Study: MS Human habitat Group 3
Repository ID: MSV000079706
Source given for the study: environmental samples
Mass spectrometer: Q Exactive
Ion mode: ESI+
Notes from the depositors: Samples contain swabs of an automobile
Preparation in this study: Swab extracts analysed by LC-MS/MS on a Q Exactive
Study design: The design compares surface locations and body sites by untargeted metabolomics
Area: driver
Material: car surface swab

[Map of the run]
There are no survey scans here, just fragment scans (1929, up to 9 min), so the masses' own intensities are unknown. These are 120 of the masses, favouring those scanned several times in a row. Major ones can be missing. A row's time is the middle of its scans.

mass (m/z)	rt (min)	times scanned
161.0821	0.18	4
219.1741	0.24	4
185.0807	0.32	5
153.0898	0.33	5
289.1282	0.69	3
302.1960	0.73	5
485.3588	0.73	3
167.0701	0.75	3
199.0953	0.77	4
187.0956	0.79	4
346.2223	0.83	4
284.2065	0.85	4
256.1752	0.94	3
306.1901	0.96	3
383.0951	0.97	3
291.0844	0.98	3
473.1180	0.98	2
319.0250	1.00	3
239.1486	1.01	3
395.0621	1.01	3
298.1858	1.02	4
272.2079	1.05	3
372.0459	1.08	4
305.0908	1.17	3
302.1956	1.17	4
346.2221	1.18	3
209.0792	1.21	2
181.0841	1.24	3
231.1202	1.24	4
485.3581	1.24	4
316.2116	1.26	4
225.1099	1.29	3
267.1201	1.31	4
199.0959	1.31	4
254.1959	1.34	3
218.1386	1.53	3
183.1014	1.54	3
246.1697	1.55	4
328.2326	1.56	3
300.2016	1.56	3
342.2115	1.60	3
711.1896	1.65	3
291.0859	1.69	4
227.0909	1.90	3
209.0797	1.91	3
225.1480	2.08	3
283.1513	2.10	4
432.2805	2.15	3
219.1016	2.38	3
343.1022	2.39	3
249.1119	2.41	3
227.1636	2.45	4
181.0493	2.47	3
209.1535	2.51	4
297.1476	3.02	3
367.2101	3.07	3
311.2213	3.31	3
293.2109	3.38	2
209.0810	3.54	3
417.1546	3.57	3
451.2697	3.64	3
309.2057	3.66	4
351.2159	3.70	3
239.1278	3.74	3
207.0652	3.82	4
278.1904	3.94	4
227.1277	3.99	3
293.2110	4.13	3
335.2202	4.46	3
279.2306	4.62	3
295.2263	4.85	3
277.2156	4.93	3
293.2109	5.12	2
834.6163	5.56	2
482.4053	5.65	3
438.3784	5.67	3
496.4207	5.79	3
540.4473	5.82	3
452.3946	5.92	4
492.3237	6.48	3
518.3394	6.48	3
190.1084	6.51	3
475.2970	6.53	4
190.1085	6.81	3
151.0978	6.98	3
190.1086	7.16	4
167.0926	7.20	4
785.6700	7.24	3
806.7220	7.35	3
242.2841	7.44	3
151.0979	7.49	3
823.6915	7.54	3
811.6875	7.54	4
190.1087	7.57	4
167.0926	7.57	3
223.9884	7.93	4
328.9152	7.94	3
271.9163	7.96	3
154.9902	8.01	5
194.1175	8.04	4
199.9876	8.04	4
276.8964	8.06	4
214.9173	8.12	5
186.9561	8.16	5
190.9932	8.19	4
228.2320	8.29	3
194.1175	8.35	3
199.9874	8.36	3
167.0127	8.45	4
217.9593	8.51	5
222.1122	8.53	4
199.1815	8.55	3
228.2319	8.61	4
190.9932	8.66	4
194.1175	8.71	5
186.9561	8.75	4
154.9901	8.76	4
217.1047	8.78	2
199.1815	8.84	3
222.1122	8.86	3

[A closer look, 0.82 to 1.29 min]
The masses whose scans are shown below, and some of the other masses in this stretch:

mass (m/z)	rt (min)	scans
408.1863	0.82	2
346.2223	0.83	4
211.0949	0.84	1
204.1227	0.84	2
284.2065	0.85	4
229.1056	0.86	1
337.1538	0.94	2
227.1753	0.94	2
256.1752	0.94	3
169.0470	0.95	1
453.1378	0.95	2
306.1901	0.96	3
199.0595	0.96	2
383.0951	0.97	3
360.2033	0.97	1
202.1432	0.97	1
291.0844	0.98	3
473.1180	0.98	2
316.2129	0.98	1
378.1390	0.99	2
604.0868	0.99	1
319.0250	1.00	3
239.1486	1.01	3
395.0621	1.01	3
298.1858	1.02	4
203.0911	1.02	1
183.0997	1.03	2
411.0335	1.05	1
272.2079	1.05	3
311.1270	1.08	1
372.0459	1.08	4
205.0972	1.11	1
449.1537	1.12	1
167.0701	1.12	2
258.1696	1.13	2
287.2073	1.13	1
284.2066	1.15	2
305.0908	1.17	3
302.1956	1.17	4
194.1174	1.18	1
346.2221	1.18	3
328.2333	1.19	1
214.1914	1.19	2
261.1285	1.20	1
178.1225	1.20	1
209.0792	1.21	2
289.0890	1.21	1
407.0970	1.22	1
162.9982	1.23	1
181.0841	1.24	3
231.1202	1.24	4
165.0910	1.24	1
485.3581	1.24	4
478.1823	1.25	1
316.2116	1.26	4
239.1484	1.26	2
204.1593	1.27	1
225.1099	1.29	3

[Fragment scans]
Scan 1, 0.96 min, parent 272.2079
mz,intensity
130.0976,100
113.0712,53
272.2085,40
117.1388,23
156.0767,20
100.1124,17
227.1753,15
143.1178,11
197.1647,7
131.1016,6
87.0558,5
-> Tentative composition C12H26N5O2+.
Fragment ions: 87.0558 = C3H7N2O+ loss of C9H19N3O; 100.1124 = C6H14N+ loss of C6H12N4O2; 113.0712 = C5H9N2O+ loss of C7H17N3O; 117.1388 = C6H17N2+ loss of C6H9N3O2; 130.0976 = C5H12N3O+ loss of C7H14N2O; 143.1178 = C7H15N2O+ loss of C5H11N3O; 156.0767 = C6H10N3O2+ loss of C6H16N2; 197.1647 = C11H21N2O+ loss of CH5N3O; 272.2085 = precursor

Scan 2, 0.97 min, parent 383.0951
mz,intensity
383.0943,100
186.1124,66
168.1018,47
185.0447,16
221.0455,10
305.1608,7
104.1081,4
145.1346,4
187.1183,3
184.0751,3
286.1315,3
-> Ion C15H20NaO10+, likely [M+Na]+ of C15H20O10; structure open.

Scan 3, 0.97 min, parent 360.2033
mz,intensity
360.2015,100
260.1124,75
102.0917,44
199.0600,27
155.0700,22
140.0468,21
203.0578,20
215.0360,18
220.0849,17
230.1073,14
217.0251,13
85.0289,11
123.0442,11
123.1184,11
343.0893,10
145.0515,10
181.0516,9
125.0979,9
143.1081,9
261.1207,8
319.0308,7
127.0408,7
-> By mass alone: 102.0917 C5H12NO+, 85.0289 C4H5O2+.

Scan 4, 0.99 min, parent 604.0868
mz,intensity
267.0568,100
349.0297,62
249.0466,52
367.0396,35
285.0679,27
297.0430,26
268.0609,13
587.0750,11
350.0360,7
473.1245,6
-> Candidate ion formulas, none certain: C17H28NNaO19P+, score 0.09; C28H23NNaO11S+, score 0.08.

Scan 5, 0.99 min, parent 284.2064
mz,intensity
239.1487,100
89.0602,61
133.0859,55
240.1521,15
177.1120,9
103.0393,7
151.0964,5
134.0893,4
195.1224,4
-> [M+NH4]+ of C12H26O6; best candidate, uncertain: 3,6,9,12,15-Pentaoxaheptadecan-1-ol, CCOCCOCCOCCOCCOCCO. Class: Organooxygen compounds.
Fragment ions: 89.0602 = C4H9O2+; 103.0393 = C4H7O3+; 151.0964 = C6H15O4+ loss of C6H15NO2; 195.1224 = C8H19O5+ loss of C4H11NO; 239.1487 = C10H23O6+ loss of C2H7N
Chance of each structure for C12H26O6 [M+NH4]+: 3,6,9,12,15-Pentaoxaheptadecan-1-ol, CCOCCOCCOCCOCCOCCO 55%; not listed 45%

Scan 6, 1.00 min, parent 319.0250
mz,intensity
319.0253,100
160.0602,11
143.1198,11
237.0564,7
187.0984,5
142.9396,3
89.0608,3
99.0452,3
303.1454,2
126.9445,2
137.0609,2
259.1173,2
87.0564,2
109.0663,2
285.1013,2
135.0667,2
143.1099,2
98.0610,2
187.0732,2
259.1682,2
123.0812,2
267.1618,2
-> By mass alone: 137.0609 C8H9O2+, 98.0610 C5H8NO+, 89.0608 C4H9O2+.

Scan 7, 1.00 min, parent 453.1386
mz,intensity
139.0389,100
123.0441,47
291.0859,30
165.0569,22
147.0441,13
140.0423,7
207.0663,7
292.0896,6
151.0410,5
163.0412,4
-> [M+H]+ of C21H24O11; a weak lead is Catechin 7-O-glucopyranoside, OCC1OC(Oc2cc(O)c3c(c2)OC(c2ccc(O)c(O)c2)C(O)C3)C(O)C(O)C1O or something close to it.
Fragment ions: 123.0441 = C7H7O2+; 139.0389 = C7H7O3+; 147.0441 = C9H7O2+; 207.0663 = C11H11O4+; 291.0859 = C15H15O6+ loss of C6H10O5

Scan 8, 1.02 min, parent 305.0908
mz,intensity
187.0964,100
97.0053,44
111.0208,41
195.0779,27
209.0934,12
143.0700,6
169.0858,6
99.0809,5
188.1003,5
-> Tentative composition C9H23O7P2+.
Fragment ions: 97.0053 = CH6O3P+; 99.0809 = C6H11O+; 111.0208 = C2H8O3P+ loss of C7H15O4P; 143.0700 = C7H11O3+; 187.0964 = C9H15O4+; 195.0779 = C7H16O4P+ loss of C2H7O3P; 209.0934 = C8H18O4P+ loss of CH5O3P

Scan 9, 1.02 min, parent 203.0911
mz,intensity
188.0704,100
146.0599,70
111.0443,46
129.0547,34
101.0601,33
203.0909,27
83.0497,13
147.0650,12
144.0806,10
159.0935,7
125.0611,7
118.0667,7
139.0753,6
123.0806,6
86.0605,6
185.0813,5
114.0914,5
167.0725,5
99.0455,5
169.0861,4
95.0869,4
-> Tentative composition C9H15O5+. Much of the strong signal is not assigned to this ion.

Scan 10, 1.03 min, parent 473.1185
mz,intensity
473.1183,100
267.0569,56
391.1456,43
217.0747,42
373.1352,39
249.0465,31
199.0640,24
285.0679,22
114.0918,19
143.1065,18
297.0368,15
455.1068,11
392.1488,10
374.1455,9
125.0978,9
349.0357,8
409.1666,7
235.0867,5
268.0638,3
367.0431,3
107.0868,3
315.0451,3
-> By mass alone: 114.0918 C6H12NO+. Candidate ion formulas, none certain: C23H20ClF2N4O3+, score 0.24; C23H25N2O5S2+, score 0.11.

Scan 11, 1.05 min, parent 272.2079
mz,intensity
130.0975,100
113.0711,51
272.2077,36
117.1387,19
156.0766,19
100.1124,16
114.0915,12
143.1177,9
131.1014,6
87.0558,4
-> Tentative composition C12H26N5O2+.
Fragment ions: 87.0558 = C3H7N2O+ loss of C9H19N3O; 100.1124 = C6H14N+ loss of C6H12N4O2; 113.0711 = C5H9N2O+ loss of C7H17N3O; 114.0915 = C6H12NO+ loss of C6H14N4O; 117.1387 = C6H17N2+ loss of C6H9N3O2; 130.0975 = C5H12N3O+ loss of C7H14N2O; 143.1177 = C7H15N2O+ loss of C5H11N3O; 156.0766 = C6H10N3O2+ loss of C6H16N2; 272.2077 = precursor

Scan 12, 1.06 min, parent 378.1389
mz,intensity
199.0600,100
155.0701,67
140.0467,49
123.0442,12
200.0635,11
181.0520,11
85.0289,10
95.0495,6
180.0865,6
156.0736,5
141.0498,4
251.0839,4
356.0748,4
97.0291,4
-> Elutes with scan 2, and the two masses fit one molecule, C15H20O10, as [M+Na]+ there and [M+NH4]+ here. Glucosyringic acid, COc1cc(C(=O)O)cc(OC)c1OC1OC(CO)C(O)C(O)C1O or a close isomer (C15H20O10, [M+NH4]+).
Fragment ions: 85.0289 = C4H5O2+; 95.0495 = C6H7O+; 97.0291 = C5H5O2+; 123.0442 = C7H7O2+; 140.0467 = C7H8O3+•; 155.0701 = C8H11O3+; 180.0865 = C6H14NO5+ loss of C9H10O5; 181.0520 = C12H7NO+•; 199.0600 = C9H11O5+ loss of C6H13NO5
Chance of each structure for C15H20O10 [M+NH4]+: Glucosyringic acid, COc1cc(C(=O)O)cc(OC)c1OC1OC(CO)C(O)C(O)C1O 40%; Benzoic acid + 1O, 2MeO, O-Hex, COc1cc(C(=O)OC2OC(CO)C(O)C(O)C2O)cc(OC)c1O 12%; not listed 48%

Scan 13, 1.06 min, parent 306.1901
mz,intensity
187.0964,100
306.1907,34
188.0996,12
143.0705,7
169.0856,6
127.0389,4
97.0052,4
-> Tentative composition C12H29NNaO6+. Another ion of the same compound would help confirm this.
Fragment ions: 127.0389 = C6H7O3+; 143.0705 = C7H11O3+; 169.0856 = C9H13O3+; 187.0964 = C9H15O4+; 306.1907 = precursor

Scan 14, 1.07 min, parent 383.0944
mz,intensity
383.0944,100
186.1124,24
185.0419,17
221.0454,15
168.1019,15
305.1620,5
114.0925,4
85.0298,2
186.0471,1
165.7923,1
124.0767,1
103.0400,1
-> Appears at about the same time as scan 12, and the two masses fit one molecule, C15H20O10, as [M+NH4]+ there and [M+Na]+ here. So this ion is probably C15H20NaO10+.

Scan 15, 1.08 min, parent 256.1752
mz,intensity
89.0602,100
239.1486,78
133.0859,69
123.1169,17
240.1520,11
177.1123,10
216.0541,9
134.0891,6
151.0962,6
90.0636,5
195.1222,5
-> [M+NH4]+ of C10H22O6, probably pentaethylene glycol, OCCOCCOCCOCCOCCO.
Fragment ions: 89.0602 = C4H9O2+ (piece *CCOCCO); 123.1169 = C9H15+; 151.0962 = C6H15O4+ (piece *OCCOCCOCCO); 177.1123 = C8H17O4+ (piece *CCOCCOCCOCCO); 195.1222 = C8H19O5+ (piece *OCCOCCOCCOCCO); 239.1486 = C10H23O6+ loss of NH3
Chance of each structure for C10H22O6 [M+NH4]+: pentaethylene glycol, OCCOCCOCCOCCOCCO 89%; not listed 11%

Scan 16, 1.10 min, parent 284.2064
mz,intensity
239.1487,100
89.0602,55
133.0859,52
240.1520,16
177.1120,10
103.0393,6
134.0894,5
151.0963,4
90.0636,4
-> [M+NH4]+ of C12H26O6; best candidate, uncertain: 3,6,9,12,15-Pentaoxaheptadecan-1-ol, CCOCCOCCOCCOCCOCCO.
Fragment ions: 89.0602 = C4H9O2+; 103.0393 = C4H7O3+; 151.0963 = C6H15O4+ loss of C6H15NO2; 239.1487 = C10H23O6+ loss of C2H7N
Chance of each structure for C12H26O6 [M+NH4]+: 3,6,9,12,15-Pentaoxaheptadecan-1-ol, CCOCCOCCOCCOCCOCCO 55%; not listed 45%

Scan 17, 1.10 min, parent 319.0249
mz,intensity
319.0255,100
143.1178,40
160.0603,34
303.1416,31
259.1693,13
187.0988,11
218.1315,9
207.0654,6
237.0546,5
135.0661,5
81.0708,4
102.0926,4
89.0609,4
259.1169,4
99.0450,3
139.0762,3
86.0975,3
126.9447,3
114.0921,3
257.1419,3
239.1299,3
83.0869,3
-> By mass alone: 139.0762 C8H11O2+, 114.0921 C6H12NO+, 99.0450 C5H7O2+, 86.0975 C5H12N+, 81.0708 C6H9+.

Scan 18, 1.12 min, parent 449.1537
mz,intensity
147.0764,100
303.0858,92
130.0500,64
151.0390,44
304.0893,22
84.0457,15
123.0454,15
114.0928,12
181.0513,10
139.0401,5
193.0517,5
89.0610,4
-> Ion C21H25N2O9+, likely [M+H]+ of C21H24N2O9; structure open.
Fragment ions: 130.0500 = C5H8NO3+; 139.0401 = C7H7O3+; 147.0764 = C5H11N2O3+; 151.0390 = C8H7O3+; 303.0858 = C16H15O6+ loss of C5H10N2O3
Chance of each structure for C21H24N2O9 [M+H]+: NC(=O)CCC(NCc1c(O)cc(O)c2c1OC(c1ccc(O)c(O)c1)C(O)C2)C(=O)O (in silico) 15%; not listed 85%

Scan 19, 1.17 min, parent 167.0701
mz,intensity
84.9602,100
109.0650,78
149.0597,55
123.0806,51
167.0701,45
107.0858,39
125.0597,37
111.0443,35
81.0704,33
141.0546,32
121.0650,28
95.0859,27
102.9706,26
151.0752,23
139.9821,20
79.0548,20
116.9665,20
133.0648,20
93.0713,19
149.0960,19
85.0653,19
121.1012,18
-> Ion C9H11O3+, likely [M+H]+ of C9H10O3; structure open.
Fragment ions: 79.0548 = C6H7+ loss of C3H4O3; 81.0704 = C6H9+ loss of C3H2O3; 85.0653 = C5H9O+ loss of C4H2O2; 95.0859 = C7H11+ loss of C2O3; 109.0650 = C7H9O+ loss of C2H2O2; 111.0443 = C6H7O2+ loss of C3H4O; 121.0650 = C8H9O+ loss of CH2O2; 123.0806 = C8H11O+ loss of CO2; 125.0597 = C7H9O2+ loss of C2H2O; 141.0546 = C7H9O3+ loss of C2H2; 149.0597 = C9H9O2+ loss of H2O; 167.0701 = precursor
Chance of each structure for C9H10O3 [M+H]+: 3-phenyllactic acid, O=C(O)C(O)Cc1ccccc1 6%; 3-[5-(hydroxymethyl)furan-2-yl]-2-methylprop-2-enal, CC(C=O)=Cc1ccc(CO)o1 4%; not listed 90%

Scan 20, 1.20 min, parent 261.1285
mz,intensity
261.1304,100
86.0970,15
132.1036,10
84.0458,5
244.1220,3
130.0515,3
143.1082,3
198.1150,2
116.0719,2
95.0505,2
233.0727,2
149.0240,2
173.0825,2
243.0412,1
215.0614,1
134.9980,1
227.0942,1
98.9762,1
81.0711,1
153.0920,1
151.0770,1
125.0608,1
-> By mass alone: 153.0920 C9H13O2+, 125.0608 C7H9O2+, 86.0970 C5H12N+.

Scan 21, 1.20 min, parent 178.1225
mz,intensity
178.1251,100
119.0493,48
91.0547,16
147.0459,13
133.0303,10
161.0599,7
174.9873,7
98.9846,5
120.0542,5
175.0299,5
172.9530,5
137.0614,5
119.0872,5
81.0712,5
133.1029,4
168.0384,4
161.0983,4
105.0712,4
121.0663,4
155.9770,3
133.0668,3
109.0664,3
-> Precursor loses C3H9N to 119.0493. By mass alone: 91.0547 C7H7+.

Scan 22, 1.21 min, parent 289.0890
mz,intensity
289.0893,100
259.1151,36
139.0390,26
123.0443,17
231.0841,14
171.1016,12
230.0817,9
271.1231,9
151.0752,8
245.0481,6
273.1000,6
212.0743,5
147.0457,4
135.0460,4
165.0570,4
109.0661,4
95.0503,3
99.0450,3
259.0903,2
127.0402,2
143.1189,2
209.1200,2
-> By mass alone: 99.0450 C5H7O2+.

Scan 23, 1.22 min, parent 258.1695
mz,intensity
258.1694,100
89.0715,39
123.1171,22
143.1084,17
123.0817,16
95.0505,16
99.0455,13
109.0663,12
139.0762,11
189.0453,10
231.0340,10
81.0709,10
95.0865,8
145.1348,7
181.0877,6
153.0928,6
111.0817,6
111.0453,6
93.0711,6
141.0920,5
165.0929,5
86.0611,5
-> Ion C13H24NO4+, likely [M+NH4]+ of C13H20O4; structure open.

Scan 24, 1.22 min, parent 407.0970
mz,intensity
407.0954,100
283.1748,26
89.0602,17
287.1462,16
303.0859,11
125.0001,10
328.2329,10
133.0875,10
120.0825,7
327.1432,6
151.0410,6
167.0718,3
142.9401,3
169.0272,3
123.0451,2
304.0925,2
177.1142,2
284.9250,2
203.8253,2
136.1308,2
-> By mass alone: 123.0451 C7H7O2+, 89.0602 C4H9O2+.

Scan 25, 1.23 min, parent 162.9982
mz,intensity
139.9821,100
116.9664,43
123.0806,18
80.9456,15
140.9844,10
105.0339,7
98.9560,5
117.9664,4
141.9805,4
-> Likely inorganic or metal-containing ion.

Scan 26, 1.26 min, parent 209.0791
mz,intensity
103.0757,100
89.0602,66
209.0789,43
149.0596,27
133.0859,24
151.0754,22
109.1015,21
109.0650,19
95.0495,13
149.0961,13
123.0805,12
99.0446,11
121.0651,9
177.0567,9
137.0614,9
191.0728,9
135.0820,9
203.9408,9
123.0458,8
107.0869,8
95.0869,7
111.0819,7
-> Tentative composition C9H14NaO4+. This scan alone may not settle the call.
Fragment ions: 89.0602 = C4H9O2+ loss of C5H5NaO2; 95.0495 = C6H7O+ loss of C3H7NaO3; 99.0446 = C5H7O2+ loss of C4H7NaO2; 103.0757 = C5H11O2+ loss of C4H3NaO2; 109.0650 = C7H9O+ loss of C2H5NaO3; 121.0651 = C8H9O+; 123.0805 = C8H11O+ loss of CH3NaO3; 149.0596 = C9H9O2+; 151.0754 = C9H11O2+; 209.0789 = precursor

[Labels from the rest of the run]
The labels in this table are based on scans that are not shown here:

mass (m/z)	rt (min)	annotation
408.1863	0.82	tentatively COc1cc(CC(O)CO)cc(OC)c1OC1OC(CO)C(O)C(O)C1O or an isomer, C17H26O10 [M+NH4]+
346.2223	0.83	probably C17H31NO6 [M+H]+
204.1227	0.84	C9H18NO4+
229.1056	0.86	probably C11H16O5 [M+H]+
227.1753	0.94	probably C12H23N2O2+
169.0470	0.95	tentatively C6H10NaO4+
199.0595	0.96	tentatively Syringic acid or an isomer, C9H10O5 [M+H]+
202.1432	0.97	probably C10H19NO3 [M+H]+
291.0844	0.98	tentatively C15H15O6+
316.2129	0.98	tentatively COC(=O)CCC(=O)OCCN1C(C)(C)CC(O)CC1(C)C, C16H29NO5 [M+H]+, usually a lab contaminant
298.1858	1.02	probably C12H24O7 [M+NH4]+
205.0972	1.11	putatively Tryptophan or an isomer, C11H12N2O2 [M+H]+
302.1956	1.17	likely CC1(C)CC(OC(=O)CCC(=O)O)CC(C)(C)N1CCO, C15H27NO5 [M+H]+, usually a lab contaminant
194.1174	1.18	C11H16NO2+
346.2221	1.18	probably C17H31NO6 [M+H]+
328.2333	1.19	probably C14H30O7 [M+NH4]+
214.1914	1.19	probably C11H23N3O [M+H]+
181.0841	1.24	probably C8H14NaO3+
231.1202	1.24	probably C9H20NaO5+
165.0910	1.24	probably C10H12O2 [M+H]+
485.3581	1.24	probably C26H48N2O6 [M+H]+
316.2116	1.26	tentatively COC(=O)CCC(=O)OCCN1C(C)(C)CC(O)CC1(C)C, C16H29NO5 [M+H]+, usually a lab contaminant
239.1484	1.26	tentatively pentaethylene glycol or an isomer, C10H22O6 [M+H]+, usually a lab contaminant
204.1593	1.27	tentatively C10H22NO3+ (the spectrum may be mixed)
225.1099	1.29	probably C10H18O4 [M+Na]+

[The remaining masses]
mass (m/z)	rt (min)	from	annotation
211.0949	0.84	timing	probably [M+H-H2O]+ of the molecule that gives 229.1056 (C11H16O5)
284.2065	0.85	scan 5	tentatively 3,6,9,12,15-Pentaoxaheptadecan-1-ol, C12H26O6 [M+NH4]+, usually a lab contaminant
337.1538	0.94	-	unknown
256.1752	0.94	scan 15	likely pentaethylene glycol, C10H22O6 [M+NH4]+, usually a lab contaminant
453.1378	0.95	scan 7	tentatively Catechin 7-O-glucopyranoside or an isomer, C21H24O11 [M+H]+
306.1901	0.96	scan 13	tentatively C12H29NNaO6+
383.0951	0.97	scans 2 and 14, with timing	probably [M+Na]+ of the molecule that gives 378.1390 (Glucosyringic acid or an isomer)
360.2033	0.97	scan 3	unknown
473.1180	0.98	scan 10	unknown
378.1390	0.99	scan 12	Glucosyringic acid or an isomer, C15H20O10 [M+NH4]+
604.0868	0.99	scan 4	unknown
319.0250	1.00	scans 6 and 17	unknown
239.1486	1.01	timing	probably [M+H]+ of the molecule that gives 256.1752 (likely pentaethylene glycol), usually a lab contaminant
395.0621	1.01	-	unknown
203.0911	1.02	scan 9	tentatively C9H15O5+ (the spectrum may be mixed)
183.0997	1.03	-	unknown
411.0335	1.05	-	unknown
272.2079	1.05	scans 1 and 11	tentatively C12H26N5O2+
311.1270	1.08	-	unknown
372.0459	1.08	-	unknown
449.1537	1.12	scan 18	probably C21H24N2O9 [M+H]+
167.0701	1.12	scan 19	probably C9H10O3 [M+H]+
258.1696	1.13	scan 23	probably C13H20O4 [M+NH4]+
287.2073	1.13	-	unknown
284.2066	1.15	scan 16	tentatively 3,6,9,12,15-Pentaoxaheptadecan-1-ol, C12H26O6 [M+NH4]+, usually a lab contaminant
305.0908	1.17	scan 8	tentatively C9H23O7P2+
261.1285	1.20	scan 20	unknown
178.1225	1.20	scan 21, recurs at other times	unknown (perhaps background, or a peak's tail)
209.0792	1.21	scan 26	tentatively C9H14NaO4+
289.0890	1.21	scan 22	unknown
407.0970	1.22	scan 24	unknown
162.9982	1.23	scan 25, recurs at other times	probably an inorganic or metal-containing ion (perhaps background, or a peak's tail)
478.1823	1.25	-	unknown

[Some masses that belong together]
- At 0.86 min, 2 masses probably come from one molecule, C11H16O5: 229.1056 [M+H]+ and 211.0949 [M+H-H2O]+.
- At 0.94 min, 2 masses probably come from one molecule, likely pentaethylene glycol (C10H22O6), usually a lab contaminant: 256.1752 [M+NH4]+ and 239.1486 [M+H]+.
- At 0.99 min, 2 masses probably come from one molecule, Glucosyringic acid or an isomer (C15H20O10): 378.1390 [M+NH4]+ and 383.0951 [M+Na]+.